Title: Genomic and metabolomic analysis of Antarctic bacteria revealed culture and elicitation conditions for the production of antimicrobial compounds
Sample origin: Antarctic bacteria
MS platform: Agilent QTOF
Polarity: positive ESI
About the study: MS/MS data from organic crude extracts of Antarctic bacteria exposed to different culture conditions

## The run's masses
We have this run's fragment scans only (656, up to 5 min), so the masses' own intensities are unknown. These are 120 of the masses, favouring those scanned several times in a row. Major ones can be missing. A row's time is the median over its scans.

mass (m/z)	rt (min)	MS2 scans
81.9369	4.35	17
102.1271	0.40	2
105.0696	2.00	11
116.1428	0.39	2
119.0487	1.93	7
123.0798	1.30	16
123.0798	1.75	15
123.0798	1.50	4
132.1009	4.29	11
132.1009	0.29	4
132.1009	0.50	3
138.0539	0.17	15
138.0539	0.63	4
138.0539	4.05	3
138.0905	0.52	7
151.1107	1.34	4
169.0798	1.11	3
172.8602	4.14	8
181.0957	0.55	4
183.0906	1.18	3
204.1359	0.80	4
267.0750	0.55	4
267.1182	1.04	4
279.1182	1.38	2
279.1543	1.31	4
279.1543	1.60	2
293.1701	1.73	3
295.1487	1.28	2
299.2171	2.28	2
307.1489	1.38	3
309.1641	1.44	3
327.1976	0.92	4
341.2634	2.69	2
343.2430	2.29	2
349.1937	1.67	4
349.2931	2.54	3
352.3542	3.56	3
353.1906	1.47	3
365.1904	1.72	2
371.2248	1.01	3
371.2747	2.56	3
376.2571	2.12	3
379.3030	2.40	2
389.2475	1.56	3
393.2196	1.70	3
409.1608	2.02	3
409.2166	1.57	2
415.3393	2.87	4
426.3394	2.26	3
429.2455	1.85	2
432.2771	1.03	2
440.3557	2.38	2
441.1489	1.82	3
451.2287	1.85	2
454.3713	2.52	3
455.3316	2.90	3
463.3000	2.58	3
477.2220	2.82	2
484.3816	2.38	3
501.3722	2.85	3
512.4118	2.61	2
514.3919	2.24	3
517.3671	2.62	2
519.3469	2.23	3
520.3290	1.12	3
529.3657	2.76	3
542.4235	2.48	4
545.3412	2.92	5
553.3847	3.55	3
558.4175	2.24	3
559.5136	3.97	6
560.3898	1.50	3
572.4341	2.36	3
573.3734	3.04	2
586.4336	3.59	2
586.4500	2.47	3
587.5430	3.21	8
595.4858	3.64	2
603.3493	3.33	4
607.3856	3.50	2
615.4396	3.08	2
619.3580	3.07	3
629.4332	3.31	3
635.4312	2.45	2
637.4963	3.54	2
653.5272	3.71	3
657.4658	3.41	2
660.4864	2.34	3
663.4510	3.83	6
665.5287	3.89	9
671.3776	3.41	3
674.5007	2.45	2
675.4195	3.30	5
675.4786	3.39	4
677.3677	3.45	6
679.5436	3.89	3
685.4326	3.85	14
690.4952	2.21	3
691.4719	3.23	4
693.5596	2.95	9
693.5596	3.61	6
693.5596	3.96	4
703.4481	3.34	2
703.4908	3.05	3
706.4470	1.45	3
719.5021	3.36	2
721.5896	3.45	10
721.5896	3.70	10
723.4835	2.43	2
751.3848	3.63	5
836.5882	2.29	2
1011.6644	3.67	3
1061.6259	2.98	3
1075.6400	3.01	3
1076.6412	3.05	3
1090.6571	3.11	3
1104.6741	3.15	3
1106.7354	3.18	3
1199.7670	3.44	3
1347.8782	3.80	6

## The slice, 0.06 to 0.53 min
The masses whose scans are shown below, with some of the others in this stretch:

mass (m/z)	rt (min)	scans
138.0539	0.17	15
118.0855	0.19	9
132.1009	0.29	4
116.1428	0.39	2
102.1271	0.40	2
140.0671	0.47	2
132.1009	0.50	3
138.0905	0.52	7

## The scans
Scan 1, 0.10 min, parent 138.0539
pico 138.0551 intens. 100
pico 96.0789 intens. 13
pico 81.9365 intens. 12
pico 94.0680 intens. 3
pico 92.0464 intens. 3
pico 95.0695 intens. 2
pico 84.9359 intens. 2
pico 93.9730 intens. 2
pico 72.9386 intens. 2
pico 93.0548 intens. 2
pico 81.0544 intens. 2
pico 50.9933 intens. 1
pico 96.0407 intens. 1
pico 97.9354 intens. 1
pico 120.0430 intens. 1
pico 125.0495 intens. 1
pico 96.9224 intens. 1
Composition C7H8NO2+; not identified further. This scan alone may not settle the call.

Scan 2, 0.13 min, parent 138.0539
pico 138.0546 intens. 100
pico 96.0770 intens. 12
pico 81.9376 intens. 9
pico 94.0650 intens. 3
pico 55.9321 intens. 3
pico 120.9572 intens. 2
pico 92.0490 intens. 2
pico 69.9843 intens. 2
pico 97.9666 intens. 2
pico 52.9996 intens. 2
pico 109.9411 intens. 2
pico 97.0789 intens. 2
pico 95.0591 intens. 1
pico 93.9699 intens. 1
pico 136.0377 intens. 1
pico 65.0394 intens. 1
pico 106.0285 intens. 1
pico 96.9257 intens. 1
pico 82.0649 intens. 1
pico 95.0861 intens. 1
Ion formula probably C7H8NO2+.

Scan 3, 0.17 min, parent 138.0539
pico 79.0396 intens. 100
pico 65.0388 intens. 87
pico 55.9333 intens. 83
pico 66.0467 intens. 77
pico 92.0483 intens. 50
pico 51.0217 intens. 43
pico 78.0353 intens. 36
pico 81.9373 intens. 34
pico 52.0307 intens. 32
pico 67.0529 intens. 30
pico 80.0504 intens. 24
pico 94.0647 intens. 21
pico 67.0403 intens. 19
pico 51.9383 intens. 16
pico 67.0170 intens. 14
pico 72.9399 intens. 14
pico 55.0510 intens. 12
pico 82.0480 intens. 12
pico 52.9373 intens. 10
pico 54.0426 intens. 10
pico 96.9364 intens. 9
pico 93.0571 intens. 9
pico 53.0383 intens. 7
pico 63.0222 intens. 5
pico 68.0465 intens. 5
Composition C7H8NO2+; not identified further. (p = 1.00).
Annotated peaks:
51.0217 C4H3+ (loss of C3H5NO2)
53.0383 C4H5+ (loss of C3H3NO2)
63.0222 C5H3+ (loss of C2H5NO2)
65.0388 C5H5+ (loss of C2H3NO2)
67.0170 C4H3O+ (loss of C3H5NO)
80.0504 C5H6N+ (loss of C2H2O2)
92.0483 C6H6N+ (loss of CH2O2)
94.0647 C6H8N+ (loss of CO2)

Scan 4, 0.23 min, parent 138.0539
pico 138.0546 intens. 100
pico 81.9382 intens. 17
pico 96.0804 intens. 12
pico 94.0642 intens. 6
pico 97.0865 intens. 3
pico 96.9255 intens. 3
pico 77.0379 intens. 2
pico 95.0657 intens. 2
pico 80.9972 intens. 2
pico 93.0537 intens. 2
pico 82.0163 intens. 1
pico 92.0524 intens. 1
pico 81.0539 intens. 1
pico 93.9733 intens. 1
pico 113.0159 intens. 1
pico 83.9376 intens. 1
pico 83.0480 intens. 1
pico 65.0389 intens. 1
Composition C7H8NO2+; not identified further. This scan alone may not settle the call.

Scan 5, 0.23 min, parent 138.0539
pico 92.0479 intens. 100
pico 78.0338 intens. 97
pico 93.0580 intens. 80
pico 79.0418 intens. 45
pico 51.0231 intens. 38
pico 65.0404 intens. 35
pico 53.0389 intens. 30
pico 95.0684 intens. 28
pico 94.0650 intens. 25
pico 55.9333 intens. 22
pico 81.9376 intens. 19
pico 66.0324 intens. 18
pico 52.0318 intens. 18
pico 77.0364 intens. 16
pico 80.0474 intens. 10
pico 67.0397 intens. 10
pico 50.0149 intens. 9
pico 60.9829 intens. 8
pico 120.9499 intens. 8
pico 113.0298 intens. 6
Composition C7H8NO2+; not identified further. (p = 1.00).
Annotated peaks:
51.0231 C4H3+ (loss of C3H5NO2)
53.0389 C4H5+ (loss of C3H3NO2)
66.0324 C4H4N+ (loss of C3H4O2)
78.0338 C5H4N+ (loss of C2H4O2)
92.0479 C6H6N+ (loss of CH2O2)
94.0650 C6H8N+ (loss of CO2)

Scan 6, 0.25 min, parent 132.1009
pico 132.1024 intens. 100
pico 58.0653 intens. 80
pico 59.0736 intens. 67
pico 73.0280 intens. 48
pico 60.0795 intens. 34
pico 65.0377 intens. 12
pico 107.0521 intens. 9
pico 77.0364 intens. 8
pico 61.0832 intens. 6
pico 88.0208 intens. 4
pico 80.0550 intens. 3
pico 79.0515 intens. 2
Ion C6H14NO2+, likely [M+H]+ of C6H13NO2; structure open. (p = 0.90).
Annotated peaks:
58.0653 C3H8N+ (loss of C3H6O2)
60.0795 C3H10N+ (loss of C3H4O2)
65.0377 C5H5+
73.0280 C3H5O2+ (loss of C3H9N)
132.1024 C6H14NO2+ (precursor)
Chance of each structure for C6H13NO2 [M+H]+:
56% Beta-alanine betaine, C[N+](C)(C)CCC(=O)[O-]
44% other

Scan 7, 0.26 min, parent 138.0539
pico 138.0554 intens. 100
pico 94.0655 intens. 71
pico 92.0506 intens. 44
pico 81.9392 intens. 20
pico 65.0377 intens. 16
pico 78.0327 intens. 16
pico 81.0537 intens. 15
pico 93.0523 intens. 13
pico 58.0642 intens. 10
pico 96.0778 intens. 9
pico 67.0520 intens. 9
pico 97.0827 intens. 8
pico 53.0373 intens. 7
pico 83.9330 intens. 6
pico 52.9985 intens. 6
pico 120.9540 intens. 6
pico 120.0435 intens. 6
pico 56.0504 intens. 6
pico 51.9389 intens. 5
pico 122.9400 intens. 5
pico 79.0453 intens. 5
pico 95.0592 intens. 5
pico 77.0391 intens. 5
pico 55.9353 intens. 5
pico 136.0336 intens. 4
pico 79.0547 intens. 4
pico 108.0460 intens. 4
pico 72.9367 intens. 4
Composition C7H8NO2+; not identified further. (p = 1.00).
Annotated peaks:
53.0373 C4H5+ (loss of C3H3NO2)
56.0504 C3H6N+ (loss of C4H2O2)
65.0377 C5H5+ (loss of C2H3NO2)
77.0391 C6H5+ (loss of CH3NO2)
78.0327 C5H4N+ (loss of C2H4O2)
79.0547 C6H7+ (loss of CHNO2)
92.0506 C6H6N+ (loss of CH2O2)
94.0655 C6H8N+ (loss of CO2)
120.0435 C7H6NO+ (loss of H2O)
138.0554 C7H8NO2+ (precursor)

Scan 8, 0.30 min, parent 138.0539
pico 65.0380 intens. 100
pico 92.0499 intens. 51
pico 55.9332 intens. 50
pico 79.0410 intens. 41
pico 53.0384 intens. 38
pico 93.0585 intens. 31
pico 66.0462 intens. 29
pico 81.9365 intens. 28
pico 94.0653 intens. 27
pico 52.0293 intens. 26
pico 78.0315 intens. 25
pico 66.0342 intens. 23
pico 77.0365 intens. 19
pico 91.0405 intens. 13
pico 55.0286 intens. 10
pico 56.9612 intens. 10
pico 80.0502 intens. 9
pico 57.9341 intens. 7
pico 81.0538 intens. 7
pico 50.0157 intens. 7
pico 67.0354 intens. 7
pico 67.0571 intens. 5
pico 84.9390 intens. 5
Composition C7H8NO2+; not identified further. (p = 1.00).
Annotated peaks:
53.0384 C4H5+ (loss of C3H3NO2)
65.0380 C5H5+ (loss of C2H3NO2)
66.0342 C4H4N+ (loss of C3H4O2)
80.0502 C5H6N+ (loss of C2H2O2)
92.0499 C6H6N+ (loss of CH2O2)
94.0653 C6H8N+ (loss of CO2)

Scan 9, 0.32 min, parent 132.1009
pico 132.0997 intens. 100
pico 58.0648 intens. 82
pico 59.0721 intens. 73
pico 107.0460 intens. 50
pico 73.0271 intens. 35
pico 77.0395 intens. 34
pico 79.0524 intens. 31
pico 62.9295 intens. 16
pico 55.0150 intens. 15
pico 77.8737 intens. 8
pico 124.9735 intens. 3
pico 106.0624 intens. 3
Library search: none. No confident formula. Neutral losses: C3H9N to 73.0271. By mass alone: 73.0271 C3H5O2+, 58.0648 C3H8N+.

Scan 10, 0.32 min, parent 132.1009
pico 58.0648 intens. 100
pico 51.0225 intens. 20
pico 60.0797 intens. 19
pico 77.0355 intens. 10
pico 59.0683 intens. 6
Ion C6H14NO2+, likely [M+H]+ of C6H13NO2; structure open. (p = 0.73).
Annotated peaks:
51.0225 C4H3+
58.0648 C3H8N+ (loss of C3H6O2)
60.0797 C3H10N+ (loss of C3H4O2)
Chance of each structure:
29% Alanine betaine, CC(C(=O)[O-])[N+](C)(C)C as [M+H]+
7% (2-methoxy-2-oxoethyl)-trimethylazanium, COC(=O)C[N+](C)(C)C as [M]+
4% Beta-alanine betaine, C[N+](C)(C)CCC(=O)[O-] as [M+H]+
4% (3-hydroxy-2-oxopropyl)-trimethylazanium, C[N+](C)(C)CC(=O)CO as [M]+
56% other

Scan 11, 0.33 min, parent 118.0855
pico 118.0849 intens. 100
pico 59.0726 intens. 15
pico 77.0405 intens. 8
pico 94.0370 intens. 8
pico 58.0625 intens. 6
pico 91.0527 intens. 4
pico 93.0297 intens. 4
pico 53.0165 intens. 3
Composition C5H12NO2+; not identified further.

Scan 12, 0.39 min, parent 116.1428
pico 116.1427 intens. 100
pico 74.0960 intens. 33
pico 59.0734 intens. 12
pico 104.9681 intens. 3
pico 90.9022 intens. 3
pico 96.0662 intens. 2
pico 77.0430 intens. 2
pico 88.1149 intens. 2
Composition C7H18N+; not identified further. (p = 0.99). Likely class: Organonitrogen compounds.
Annotated peaks:
74.0960 C4H12N+ (loss of C3H6)
116.1427 C7H18N+ (precursor)

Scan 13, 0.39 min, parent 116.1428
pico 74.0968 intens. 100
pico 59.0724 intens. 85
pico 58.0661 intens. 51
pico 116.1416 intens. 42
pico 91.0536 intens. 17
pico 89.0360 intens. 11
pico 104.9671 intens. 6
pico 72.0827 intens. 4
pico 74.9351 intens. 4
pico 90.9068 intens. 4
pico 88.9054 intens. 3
Composition C7H18N+; not identified further. (p = 1.00).
Annotated peaks:
58.0661 C3H8N+ (loss of C4H10)
74.0968 C4H12N+ (loss of C3H6)
116.1416 C7H18N+ (precursor)

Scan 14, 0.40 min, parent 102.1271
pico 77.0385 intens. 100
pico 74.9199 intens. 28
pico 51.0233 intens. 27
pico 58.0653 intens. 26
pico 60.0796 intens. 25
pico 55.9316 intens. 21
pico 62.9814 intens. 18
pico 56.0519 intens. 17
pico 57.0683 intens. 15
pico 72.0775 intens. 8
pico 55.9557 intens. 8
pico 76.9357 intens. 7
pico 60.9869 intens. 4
Ion formula probably C6H16N+. Some main peaks are unassigned, so the spectrum may be mixed.

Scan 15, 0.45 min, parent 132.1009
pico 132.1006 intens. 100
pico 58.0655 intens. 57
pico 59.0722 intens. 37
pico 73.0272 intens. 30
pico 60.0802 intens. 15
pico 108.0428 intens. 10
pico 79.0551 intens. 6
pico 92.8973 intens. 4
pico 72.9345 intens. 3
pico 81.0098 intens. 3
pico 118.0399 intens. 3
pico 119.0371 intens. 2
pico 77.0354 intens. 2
Composition C6H14NO2+; not identified further. (p = 1.00).
Annotated peaks:
58.0655 C3H8N+ (loss of C3H6O2)
60.0802 C3H10N+ (loss of C3H4O2)
73.0272 C3H5O2+ (loss of C3H9N)
79.0551 C6H7+ (loss of 2 H2O + NH3)
132.1006 C6H14NO2+ (precursor)
Chance of each structure for C6H13NO2 [M+H]+:
44% Beta-alanine betaine, C[N+](C)(C)CCC(=O)[O-]
56% other

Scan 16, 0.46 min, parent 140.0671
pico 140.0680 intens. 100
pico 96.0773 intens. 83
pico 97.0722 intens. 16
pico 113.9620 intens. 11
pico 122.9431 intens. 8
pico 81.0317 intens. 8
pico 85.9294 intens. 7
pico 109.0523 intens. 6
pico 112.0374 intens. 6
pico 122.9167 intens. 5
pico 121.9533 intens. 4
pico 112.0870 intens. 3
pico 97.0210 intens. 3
Ion formula probably C5H11NNaO2+. This scan alone may not settle the call. (p = 0.85).
Annotated peaks:
96.0773 C4H11NNa+ (loss of CO2)
112.0374 C3H7NNaO2+ (loss of C2H4)
140.0680 C5H11NNaO2+ (precursor)

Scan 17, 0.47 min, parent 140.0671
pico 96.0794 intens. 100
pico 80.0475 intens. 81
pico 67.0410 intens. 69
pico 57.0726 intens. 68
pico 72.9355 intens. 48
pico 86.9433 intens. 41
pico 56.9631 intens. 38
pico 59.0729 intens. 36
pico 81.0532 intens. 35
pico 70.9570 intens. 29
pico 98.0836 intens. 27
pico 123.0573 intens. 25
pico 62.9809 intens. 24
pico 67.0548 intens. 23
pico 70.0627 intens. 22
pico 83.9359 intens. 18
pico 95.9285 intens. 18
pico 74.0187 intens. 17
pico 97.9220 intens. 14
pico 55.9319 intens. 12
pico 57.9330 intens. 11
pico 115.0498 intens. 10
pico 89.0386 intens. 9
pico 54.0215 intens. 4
Ion formula probably C5H11NNaO2+. This scan alone may not settle the call. Some main peaks are unassigned, so the spectrum may be mixed.

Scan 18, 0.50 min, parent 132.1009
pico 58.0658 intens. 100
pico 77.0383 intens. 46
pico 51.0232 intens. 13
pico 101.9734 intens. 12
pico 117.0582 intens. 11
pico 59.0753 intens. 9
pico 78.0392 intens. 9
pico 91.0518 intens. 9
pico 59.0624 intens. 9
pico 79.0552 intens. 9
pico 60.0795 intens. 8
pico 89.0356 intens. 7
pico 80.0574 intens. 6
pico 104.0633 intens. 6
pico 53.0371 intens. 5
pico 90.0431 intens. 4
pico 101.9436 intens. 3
Composition C6H14NO2+; not identified further. This scan alone may not settle the call. (p = 0.98).
Annotated peaks:
51.0232 C4H3+
53.0371 C4H5+
58.0658 C3H8N+ (loss of C3H6O2)
60.0795 C3H10N+ (loss of C3H4O2)
79.0552 C6H7+ (loss of 2 H2O + NH3)

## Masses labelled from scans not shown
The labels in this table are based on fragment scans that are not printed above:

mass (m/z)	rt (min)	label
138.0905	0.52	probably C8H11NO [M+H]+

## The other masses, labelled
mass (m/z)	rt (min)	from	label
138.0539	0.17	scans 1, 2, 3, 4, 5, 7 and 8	probably C7H8NO2+
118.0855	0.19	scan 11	probably C5H12NO2+
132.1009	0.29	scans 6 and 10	probably C6H13NO2 [M+H]+
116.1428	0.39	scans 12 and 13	C7H18N+
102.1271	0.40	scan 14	tentatively C6H16N+ (the spectrum may be mixed)
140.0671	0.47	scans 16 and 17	tentatively C5H11NNaO2+
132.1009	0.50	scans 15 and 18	C6H14NO2+